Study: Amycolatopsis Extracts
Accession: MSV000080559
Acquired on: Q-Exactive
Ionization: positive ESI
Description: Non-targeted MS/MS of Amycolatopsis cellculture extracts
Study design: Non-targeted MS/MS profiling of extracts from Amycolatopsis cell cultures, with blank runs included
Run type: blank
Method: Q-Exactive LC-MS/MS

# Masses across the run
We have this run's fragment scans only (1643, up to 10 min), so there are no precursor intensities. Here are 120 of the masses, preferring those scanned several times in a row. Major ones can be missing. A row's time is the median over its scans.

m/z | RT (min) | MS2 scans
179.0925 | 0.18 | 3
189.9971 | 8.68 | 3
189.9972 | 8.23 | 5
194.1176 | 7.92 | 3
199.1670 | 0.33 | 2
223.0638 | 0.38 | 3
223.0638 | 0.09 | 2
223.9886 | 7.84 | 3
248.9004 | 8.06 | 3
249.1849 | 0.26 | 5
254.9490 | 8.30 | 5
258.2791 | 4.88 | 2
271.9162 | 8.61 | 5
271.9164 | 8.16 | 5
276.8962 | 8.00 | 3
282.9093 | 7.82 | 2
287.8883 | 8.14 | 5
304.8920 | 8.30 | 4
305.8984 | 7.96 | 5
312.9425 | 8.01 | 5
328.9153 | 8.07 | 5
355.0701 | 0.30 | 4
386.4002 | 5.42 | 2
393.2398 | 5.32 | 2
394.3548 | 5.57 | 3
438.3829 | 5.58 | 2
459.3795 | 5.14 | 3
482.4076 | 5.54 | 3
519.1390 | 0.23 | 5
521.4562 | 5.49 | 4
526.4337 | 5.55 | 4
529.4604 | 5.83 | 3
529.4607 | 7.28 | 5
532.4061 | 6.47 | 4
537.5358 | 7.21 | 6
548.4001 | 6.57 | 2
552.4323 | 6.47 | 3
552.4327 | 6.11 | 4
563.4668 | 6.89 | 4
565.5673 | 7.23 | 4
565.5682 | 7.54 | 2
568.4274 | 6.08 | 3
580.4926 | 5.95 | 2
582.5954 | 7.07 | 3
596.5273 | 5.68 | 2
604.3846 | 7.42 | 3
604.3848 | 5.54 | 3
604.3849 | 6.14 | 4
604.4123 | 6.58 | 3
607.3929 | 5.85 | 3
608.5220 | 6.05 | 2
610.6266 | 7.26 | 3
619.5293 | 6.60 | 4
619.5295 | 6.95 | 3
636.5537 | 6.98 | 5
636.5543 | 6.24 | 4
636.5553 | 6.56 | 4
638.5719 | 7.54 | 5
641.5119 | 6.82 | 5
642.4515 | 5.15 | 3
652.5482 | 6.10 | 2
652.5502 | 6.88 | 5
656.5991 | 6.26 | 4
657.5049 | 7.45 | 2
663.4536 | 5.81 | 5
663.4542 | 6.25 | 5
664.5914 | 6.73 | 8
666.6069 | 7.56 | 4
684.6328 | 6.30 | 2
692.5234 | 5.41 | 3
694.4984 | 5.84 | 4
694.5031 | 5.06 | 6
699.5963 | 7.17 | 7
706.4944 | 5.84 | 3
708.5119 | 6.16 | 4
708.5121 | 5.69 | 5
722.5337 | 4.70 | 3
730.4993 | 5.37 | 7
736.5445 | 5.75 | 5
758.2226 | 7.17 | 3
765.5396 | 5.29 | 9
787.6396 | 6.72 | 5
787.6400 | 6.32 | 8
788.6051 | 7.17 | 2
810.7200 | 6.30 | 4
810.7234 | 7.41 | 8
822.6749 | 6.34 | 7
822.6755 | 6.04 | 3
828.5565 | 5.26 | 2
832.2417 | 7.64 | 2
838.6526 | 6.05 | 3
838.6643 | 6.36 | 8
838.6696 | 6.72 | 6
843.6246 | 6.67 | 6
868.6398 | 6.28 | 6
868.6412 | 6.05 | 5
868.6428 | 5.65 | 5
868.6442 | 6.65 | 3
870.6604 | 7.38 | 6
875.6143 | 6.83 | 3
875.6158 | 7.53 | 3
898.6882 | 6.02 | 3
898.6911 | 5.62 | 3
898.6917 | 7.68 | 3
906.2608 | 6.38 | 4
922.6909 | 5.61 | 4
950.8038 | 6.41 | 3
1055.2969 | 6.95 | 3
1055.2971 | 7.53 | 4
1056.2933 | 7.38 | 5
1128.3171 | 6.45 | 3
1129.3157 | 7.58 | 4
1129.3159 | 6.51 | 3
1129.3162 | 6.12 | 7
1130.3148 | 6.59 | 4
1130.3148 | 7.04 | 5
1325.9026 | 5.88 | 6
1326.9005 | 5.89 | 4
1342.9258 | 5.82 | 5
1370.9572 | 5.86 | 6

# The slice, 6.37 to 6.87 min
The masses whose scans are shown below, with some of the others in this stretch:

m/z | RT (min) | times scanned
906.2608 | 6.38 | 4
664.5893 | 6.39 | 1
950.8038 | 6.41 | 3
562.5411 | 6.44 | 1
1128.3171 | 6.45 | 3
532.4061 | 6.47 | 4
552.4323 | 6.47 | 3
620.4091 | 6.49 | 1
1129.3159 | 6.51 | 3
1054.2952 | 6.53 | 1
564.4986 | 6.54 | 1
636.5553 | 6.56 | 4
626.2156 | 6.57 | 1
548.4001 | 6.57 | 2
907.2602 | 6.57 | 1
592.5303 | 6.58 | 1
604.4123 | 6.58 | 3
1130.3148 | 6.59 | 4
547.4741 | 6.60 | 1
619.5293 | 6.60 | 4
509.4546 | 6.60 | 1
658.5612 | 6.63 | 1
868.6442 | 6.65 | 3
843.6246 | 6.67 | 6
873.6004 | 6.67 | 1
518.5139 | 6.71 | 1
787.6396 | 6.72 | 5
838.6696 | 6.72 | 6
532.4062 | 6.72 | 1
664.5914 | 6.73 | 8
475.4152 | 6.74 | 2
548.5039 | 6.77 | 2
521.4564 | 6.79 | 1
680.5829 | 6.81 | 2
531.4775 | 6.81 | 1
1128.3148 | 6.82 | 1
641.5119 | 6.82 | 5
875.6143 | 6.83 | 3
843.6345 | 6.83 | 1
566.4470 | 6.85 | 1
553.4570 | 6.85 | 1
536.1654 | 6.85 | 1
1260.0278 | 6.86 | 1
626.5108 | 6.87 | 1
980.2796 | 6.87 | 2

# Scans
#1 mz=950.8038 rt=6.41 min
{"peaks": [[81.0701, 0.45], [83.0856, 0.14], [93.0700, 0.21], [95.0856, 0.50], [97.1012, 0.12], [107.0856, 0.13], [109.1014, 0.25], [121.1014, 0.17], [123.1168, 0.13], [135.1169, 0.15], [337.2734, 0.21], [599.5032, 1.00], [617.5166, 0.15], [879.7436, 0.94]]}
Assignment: Best ion formula, uncertain: C57H108NO9+. Confidence 0.75.
Peak assignments: m/z 81.0701 C6H9+; m/z 83.0856 C6H11+; m/z 93.0700 C7H9+; m/z 95.0856 C7H11+; m/z 97.1012 C7H13+; m/z 107.0856 C8H11+; m/z 109.1014 C8H13+; m/z 121.1014 C9H13+; m/z 123.1168 C9H15+; m/z 135.1169 C10H15+; m/z 337.2734 C21H37O3+; m/z 617.5166 C39H69O5+; m/z 879.7436 C57H99O6+

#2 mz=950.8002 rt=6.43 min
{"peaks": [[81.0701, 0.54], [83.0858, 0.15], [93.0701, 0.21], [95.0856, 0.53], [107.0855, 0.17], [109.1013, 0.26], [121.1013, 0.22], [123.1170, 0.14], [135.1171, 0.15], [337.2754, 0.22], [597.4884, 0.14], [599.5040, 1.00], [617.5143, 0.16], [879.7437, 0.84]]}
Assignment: Best ion formula, uncertain: C57H108NO9+. Confidence 0.75.
Peak assignments: m/z 81.0701 C6H9+; m/z 83.0858 C6H11+; m/z 93.0701 C7H9+; m/z 95.0856 C7H11+; m/z 107.0855 C8H11+; m/z 109.1013 C8H13+; m/z 121.1013 C9H13+; m/z 123.1170 C9H15+; m/z 135.1171 C10H15+; m/z 337.2754 C21H37O3+; m/z 617.5143 C39H69O5+; m/z 879.7437 C57H99O6+

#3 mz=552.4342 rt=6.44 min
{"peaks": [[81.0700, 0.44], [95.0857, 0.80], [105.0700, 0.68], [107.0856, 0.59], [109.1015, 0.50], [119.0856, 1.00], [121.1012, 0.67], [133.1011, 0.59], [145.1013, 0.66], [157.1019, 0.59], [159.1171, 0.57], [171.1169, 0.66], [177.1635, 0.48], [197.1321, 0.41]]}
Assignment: By mass alone: 159.1171 C12H15+, 157.1019 C12H13+, 145.1013 C11H13+, 121.1012 C9H13+, 109.1015 C8H13+, 107.0856 C8H11+, 105.0700 C8H9+, 95.0857 C7H11+, 81.0700 C6H9+.

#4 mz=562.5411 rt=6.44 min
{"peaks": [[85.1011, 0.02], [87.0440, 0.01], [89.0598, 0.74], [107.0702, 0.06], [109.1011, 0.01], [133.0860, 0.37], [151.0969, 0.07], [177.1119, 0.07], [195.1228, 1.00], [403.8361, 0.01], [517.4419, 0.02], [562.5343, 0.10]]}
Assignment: By mass alone: 107.0702 C4H11O3+, 89.0598 C4H9O2+.

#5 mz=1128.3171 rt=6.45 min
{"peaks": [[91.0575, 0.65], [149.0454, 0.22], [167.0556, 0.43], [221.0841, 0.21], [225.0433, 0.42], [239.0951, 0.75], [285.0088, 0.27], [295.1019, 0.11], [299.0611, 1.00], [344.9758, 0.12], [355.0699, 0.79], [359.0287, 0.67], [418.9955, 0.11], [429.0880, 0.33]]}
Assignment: Likely siloxane background ion. Confidence 0.95.

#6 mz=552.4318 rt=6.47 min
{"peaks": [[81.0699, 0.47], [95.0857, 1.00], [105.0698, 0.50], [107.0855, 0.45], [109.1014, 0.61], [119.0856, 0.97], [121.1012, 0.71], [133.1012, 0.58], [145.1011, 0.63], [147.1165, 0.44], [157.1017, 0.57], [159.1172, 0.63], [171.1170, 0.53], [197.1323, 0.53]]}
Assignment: By mass alone: 159.1172 C12H15+, 157.1017 C12H13+, 109.1014 C8H13+, 95.0857 C7H11+, 81.0699 C6H9+.

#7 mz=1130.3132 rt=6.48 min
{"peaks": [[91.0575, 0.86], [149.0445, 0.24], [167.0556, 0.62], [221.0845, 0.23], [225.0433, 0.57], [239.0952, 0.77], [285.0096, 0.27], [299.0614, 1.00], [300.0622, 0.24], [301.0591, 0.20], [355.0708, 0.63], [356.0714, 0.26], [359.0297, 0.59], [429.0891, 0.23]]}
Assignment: Likely siloxane background ion. Confidence 0.95.

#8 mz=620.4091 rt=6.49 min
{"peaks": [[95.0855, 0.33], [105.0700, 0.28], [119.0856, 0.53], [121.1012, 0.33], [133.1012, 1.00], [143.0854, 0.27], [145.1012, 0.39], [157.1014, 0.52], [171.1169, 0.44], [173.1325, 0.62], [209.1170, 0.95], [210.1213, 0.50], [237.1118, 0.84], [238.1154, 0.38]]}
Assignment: By mass alone: 157.1014 C12H13+, 133.1012 C10H13+, 105.0700 C8H9+.

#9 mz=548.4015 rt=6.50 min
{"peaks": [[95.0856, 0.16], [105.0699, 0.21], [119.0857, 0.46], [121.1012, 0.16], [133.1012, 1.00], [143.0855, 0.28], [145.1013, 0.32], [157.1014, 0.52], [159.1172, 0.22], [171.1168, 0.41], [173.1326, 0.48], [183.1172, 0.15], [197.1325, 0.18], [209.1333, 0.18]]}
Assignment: By mass alone: 159.1172 C12H15+, 157.1014 C12H13+, 145.1013 C11H13+, 121.1012 C9H13+, 119.0857 C9H11+, 105.0699 C8H9+, 95.0856 C7H11+.

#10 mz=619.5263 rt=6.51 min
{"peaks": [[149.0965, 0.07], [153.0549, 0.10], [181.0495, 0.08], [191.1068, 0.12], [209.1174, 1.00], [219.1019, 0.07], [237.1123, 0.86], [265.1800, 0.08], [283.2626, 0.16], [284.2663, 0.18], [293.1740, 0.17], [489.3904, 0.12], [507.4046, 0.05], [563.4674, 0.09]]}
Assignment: Best ion formula, uncertain: C39H71O5+. Another ion of the same compound would help confirm this. Confidence 0.64.
Peak assignments: m/z 149.0965 C10H13O+; m/z 153.0549 C8H9O3+; m/z 181.0495 C9H9O4+; m/z 191.1068 C12H15O2+; m/z 209.1174 C12H17O3+; m/z 219.1019 C13H15O3+; m/z 237.1123 C13H17O4+; m/z 265.1800 C16H25O3+; m/z 283.2626 C18H35O2+; m/z 293.1740 C17H25O4+; m/z 489.3904 C31H53O4+; m/z 507.4046 C31H55O5+; m/z 563.4674 C35H63O5+

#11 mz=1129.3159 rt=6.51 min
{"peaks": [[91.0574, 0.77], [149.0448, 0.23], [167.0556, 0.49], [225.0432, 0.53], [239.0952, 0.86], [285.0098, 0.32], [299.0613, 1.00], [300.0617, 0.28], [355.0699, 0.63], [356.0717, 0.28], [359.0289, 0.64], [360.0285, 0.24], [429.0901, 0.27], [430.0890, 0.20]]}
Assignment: Likely siloxane background ion. Confidence 0.95.

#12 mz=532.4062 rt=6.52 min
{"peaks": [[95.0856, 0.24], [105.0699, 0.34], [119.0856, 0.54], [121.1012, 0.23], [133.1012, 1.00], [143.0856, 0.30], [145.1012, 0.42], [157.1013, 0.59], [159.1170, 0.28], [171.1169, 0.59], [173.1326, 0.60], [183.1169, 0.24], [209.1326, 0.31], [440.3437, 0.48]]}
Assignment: By mass alone: 159.1170 C12H15+, 157.1013 C12H13+, 121.1012 C9H13+, 119.0856 C9H11+, 105.0699 C8H9+, 95.0856 C7H11+.

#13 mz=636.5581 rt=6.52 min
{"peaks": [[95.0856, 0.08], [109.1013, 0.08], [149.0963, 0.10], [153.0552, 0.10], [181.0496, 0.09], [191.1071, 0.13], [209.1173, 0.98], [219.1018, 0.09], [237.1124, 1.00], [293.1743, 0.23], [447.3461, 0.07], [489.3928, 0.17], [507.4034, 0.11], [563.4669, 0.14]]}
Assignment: C39H74NO5+; most likely C39H70O5 as [M+NH4]+. No structure assigned. Confidence 0.76.
Peak assignments: m/z 95.0856 C7H11+; m/z 109.1013 C8H13+; m/z 149.0963 C10H13O+; m/z 153.0552 C8H9O3+; m/z 181.0496 C9H9O4+; m/z 191.1071 C12H15O2+; m/z 209.1173 C12H17O3+; m/z 219.1018 C13H15O3+; m/z 237.1124 C13H17O4+; m/z 293.1743 C17H25O4+; m/z 507.4034 C31H55O5+; m/z 563.4669 C35H63O5+

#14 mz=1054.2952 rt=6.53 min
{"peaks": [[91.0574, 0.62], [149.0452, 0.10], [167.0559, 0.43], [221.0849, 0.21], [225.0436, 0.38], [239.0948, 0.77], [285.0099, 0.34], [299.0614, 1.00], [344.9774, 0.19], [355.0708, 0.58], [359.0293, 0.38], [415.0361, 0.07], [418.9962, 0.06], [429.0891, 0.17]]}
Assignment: Likely siloxane background ion. Confidence 0.95.

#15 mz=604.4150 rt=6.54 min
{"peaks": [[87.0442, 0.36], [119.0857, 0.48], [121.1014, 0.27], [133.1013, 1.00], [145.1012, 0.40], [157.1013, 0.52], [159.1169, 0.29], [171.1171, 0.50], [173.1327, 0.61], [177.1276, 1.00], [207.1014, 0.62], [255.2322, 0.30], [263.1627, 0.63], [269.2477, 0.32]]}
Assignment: By mass alone: 171.1171 C13H15+, 159.1169 C12H15+, 157.1013 C12H13+, 133.1013 C10H13+, 121.1014 C9H13+, 119.0857 C9H11+, 87.0442 C4H7O2+.

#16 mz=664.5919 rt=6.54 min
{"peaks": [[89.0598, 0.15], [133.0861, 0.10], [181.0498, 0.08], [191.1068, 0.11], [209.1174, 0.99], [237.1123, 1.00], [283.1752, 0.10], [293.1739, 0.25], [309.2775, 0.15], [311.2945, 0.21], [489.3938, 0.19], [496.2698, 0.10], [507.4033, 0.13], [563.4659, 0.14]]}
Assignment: Best ion formula, uncertain: C41H78NO5+. A better scan would help confirm this. Confidence 0.68.
Peak assignments: m/z 181.0498 C9H9O4+; m/z 191.1068 C12H15O2+; m/z 209.1174 C12H17O3+; m/z 237.1123 C13H17O4+; m/z 293.1739 C17H25O4+; m/z 309.2775 C20H37O2+; m/z 311.2945 C20H39O2+; m/z 507.4033 C31H55O5+; m/z 563.4659 C35H63O5+

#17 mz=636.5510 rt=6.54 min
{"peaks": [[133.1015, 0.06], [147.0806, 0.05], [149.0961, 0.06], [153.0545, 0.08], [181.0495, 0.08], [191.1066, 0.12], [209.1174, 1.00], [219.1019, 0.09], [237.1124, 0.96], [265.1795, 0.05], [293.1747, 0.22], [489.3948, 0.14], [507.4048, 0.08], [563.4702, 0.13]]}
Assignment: C39H74NO5+; most likely C39H70O5 as [M+NH4]+. No structure assigned. Confidence 0.75.
Peak assignments: m/z 133.1015 C10H13+; m/z 147.0806 C10H11O+; m/z 149.0961 C10H13O+; m/z 153.0545 C8H9O3+; m/z 181.0495 C9H9O4+; m/z 191.1066 C12H15O2+; m/z 209.1174 C12H17O3+; m/z 219.1019 C13H15O3+; m/z 237.1124 C13H17O4+; m/z 265.1795 C16H25O3+; m/z 293.1747 C17H25O4+; m/z 507.4048 C31H55O5+; m/z 563.4702 C35H63O5+

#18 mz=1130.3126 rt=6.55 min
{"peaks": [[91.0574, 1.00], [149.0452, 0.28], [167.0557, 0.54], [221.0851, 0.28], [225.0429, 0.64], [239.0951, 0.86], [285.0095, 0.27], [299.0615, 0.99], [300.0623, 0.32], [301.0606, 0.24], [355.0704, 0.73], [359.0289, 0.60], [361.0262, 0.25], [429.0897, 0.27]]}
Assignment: Likely siloxane background ion. Confidence 0.95.

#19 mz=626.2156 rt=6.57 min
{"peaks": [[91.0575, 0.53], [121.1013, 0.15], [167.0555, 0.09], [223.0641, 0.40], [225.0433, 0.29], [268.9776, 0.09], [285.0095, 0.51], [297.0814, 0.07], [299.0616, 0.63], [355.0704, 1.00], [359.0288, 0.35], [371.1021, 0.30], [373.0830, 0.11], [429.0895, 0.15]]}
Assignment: Likely siloxane background ion. Confidence 0.95.

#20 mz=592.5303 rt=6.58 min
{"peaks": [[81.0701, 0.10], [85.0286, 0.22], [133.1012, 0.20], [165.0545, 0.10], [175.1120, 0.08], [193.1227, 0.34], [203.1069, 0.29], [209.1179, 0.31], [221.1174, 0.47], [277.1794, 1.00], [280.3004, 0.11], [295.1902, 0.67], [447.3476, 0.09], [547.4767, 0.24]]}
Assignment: Best ion formula, uncertain: C37H70NO4+. Confidence 0.59.
Peak assignments: m/z 81.0701 C6H9+; m/z 85.0286 C4H5O2+; m/z 133.1012 C10H13+; m/z 165.0545 C9H9O3+; m/z 175.1120 C12H15O+; m/z 193.1227 C12H17O2+; m/z 203.1069 C13H15O2+; m/z 209.1179 C12H17O3+; m/z 221.1174 C13H17O3+; m/z 277.1794 C17H25O3+; m/z 280.3004 C19H38N+; m/z 295.1902 C17H27O4+; m/z 547.4767 C35H63O4+

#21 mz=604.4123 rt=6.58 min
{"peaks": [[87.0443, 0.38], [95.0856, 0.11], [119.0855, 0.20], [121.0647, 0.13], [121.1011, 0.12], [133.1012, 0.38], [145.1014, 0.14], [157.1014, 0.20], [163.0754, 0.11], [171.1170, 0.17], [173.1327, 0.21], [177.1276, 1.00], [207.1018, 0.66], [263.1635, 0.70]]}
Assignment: By mass alone: 157.1014 C12H13+, 145.1014 C11H13+, 133.1012 C10H13+, 95.0856 C7H11+, 87.0443 C4H7O2+. Tentative formulas, best first: C35H59NO5P+, score 0.09.

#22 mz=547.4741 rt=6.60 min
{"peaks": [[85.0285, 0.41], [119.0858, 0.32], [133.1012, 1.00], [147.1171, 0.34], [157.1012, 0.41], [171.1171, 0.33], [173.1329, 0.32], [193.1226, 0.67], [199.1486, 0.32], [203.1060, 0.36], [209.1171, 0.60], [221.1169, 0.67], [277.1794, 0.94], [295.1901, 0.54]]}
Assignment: Tentative formulas, best first: C35H63O4+, score 0.62. Assuming C35H63O4+: fragments: 295.1901 C17H27O4+, 277.1794 C17H25O3+, 221.1169 C13H17O3+, 209.1171 C12H17O3+, 203.1060 C13H15O2+, 199.1486 C15H19+, 193.1226 C12H17O2+, 173.1329 C13H17+, 171.1171 C13H15+, 157.1012 C12H13+, 147.1171 C11H15+, 133.1012 C10H13+, 119.0858 C9H11+, 85.0285 C4H5O2+.

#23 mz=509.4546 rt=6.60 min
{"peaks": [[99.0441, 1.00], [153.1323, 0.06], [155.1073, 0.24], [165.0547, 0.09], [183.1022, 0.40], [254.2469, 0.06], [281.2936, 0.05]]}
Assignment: Tentative formulas, best first: C32H61O4+, score 0.36.

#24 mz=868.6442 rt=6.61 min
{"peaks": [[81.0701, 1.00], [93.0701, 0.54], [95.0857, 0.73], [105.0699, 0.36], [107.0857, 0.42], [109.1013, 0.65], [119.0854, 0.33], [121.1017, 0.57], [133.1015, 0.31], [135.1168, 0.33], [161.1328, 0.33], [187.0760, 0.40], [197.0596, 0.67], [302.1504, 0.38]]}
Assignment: By mass alone: 161.1328 C12H17+, 133.1015 C10H13+, 121.1017 C9H13+, 109.1013 C8H13+, 107.0857 C8H11+, 95.0857 C7H11+, 93.0701 C7H9+, 81.0701 C6H9+.

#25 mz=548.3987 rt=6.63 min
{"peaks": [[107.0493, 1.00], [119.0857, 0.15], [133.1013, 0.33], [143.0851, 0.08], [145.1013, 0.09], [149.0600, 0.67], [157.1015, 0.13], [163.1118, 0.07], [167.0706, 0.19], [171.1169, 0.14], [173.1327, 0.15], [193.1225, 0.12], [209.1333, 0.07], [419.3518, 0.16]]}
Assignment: By mass alone: 157.1015 C12H13+, 145.1013 C11H13+, 133.1013 C10H13+, 119.0857 C9H11+. Tentative formulas, best first: C29H58NO6S+, score 0.29; C32H54NO6+, score 0.10.

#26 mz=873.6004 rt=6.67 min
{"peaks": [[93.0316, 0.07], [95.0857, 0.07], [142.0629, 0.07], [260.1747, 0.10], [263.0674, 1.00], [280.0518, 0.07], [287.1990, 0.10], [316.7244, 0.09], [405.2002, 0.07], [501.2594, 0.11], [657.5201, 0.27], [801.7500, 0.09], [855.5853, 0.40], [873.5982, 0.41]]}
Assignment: Precursor loses H2O to 855.5853. By mass alone: 95.0857 C7H11+.

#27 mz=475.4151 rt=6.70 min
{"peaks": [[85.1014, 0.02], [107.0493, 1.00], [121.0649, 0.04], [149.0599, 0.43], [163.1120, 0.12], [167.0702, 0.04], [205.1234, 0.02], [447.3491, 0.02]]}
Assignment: Tentatively octadecyl 3-(3-tert-butyl-4-hydroxyphenyl)propanoate, CCCCCCCCCCCCCCCCCCOC(=O)CCc1ccc(O)c(C(C)(C)C)c1 or a related isomer (C31H54O3, [M+H]+). Confidence 0.52.
Structure candidates for C31H54O3 [M+H]+, most likely first: octadecyl 3-(3-tert-butyl-4-hydroxyphenyl)propanoate, CCCCCCCCCCCCCCCCCCOC(=O)CCc1ccc(O)c(C(C)(C)C)c1, p=0.41; tetradecyl 3-(3,5-ditert-butyl-4-hydroxyphenyl)propanoate, CCCCCCCCCCCCCCOC(=O)CCc1cc(C(C)(C)C)c(O)c(C(C)(C)C)c1, p=0.04; none of these, p=0.55
Peak assignments: m/z 107.0493 C7H7O+; m/z 149.0599 C9H9O2+; m/z 163.1120 C11H15O+; m/z 167.0702 C9H11O3+

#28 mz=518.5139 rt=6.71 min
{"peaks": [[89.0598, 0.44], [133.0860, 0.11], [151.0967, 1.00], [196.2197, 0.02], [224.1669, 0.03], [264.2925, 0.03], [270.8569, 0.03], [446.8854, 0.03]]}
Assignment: C31H68NO4+; most likely C31H64O4 as [M+NH4]+. No structure assigned. Confidence 0.71.
Structure candidates for C31H64O4 [M+NH4]+, most likely first: 2-[2-(2-pentacosoxyethoxy)ethoxy]ethanol, CCCCCCCCCCCCCCCCCCCCCCCCCOCCOCCOCCO, p=0.39; 1-[2-[2-(2-dodecoxyethoxy)ethoxy]ethoxy]tridecane, CCCCCCCCCCCCCOCCOCCOCCOCCCCCCCCCCCC, p=0.19; none of these, p=0.42
Peak assignments: m/z 151.0967 C6H15O4+

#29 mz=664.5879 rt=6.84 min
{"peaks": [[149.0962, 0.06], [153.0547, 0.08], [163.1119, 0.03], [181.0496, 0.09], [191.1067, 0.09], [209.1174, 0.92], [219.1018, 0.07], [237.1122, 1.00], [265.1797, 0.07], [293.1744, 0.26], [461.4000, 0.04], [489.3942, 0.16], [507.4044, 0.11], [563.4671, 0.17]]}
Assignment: Tentative formulas, best first: C41H78NO5+, score 0.52. The first would be C41H74O5 as [M+NH4]+. Assuming C41H78NO5+: assigned ions: 563.4671 C35H63O5+, 507.4044 C31H55O5+, 293.1744 C17H25O4+, 265.1797 C16H25O3+, 237.1122 C13H17O4+, 219.1018 C13H15O3+, 209.1174 C12H17O3+, 191.1067 C12H15O2+, 181.0496 C9H9O4+, 153.0547 C8H9O3+, 149.0962 C10H13O+.

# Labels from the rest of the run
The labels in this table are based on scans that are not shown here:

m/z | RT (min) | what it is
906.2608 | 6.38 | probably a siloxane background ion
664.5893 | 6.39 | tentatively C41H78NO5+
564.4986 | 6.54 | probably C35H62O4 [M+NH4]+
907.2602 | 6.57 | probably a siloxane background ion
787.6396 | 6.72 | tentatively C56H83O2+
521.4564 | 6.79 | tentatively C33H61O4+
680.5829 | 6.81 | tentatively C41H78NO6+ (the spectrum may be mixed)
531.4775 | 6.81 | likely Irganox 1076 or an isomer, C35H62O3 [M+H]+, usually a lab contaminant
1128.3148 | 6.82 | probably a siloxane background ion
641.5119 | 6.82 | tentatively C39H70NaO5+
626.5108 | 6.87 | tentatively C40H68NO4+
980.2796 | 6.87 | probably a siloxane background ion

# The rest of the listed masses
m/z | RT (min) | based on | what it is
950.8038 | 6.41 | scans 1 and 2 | tentatively C57H108NO9+
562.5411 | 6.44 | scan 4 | not assigned
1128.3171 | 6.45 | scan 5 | probably a siloxane background ion
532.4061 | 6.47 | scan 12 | not assigned
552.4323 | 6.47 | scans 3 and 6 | not assigned
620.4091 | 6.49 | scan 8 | not assigned
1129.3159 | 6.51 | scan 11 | probably a siloxane background ion
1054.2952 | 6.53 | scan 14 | probably a siloxane background ion
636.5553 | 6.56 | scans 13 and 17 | probably C39H70O5 [M+NH4]+
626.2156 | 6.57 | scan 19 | probably a siloxane background ion
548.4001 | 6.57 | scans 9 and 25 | not assigned
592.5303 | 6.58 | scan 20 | tentatively C37H70NO4+
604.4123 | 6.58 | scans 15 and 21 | not assigned
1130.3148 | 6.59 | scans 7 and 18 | probably a siloxane background ion
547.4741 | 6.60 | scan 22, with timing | probably [M+H]+ of the molecule that gives 564.4986 (C35H62O4)
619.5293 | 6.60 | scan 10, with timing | probably [M+H]+ of the molecule that gives 636.5553 (C39H70O5)
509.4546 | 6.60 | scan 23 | not assigned
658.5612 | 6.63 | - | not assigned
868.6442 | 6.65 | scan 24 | not assigned
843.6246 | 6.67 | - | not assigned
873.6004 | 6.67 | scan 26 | not assigned
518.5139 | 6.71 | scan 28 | probably C31H64O4 [M+NH4]+
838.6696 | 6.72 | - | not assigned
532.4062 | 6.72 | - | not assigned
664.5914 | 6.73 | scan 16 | tentatively C41H78NO5+
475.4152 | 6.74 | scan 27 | tentatively octadecyl 3-(3-tert-butyl-4-hydroxyphenyl)propanoate or an isomer, C31H54O3 [M+H]+, usually a lab contaminant
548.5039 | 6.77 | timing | probably [M+NH4]+ of the molecule that gives 531.4775 (likely Irganox 1076 or an isomer), usually a lab contaminant
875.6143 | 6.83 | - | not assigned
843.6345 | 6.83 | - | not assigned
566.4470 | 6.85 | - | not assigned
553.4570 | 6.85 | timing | probably [M+Na]+ of the molecule that gives 531.4775 (likely Irganox 1076 or an isomer), usually a lab contaminant
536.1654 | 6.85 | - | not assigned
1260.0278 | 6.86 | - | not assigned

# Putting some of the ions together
- At 6.54 min, 2 masses probably come from one molecule, C35H62O4: 564.4986 [M+NH4]+ and 547.4741 [M+H]+.
- At 6.56 min, 2 masses probably come from one molecule, C39H70O5: 636.5553 [M+NH4]+ and 619.5293 [M+H]+.
- At 6.81 min, 3 masses probably come from one molecule, likely Irganox 1076 or an isomer (C35H62O3), usually a lab contaminant: 531.4775 [M+H]+, 553.4570 [M+Na]+ and 548.5039 [M+NH4]+.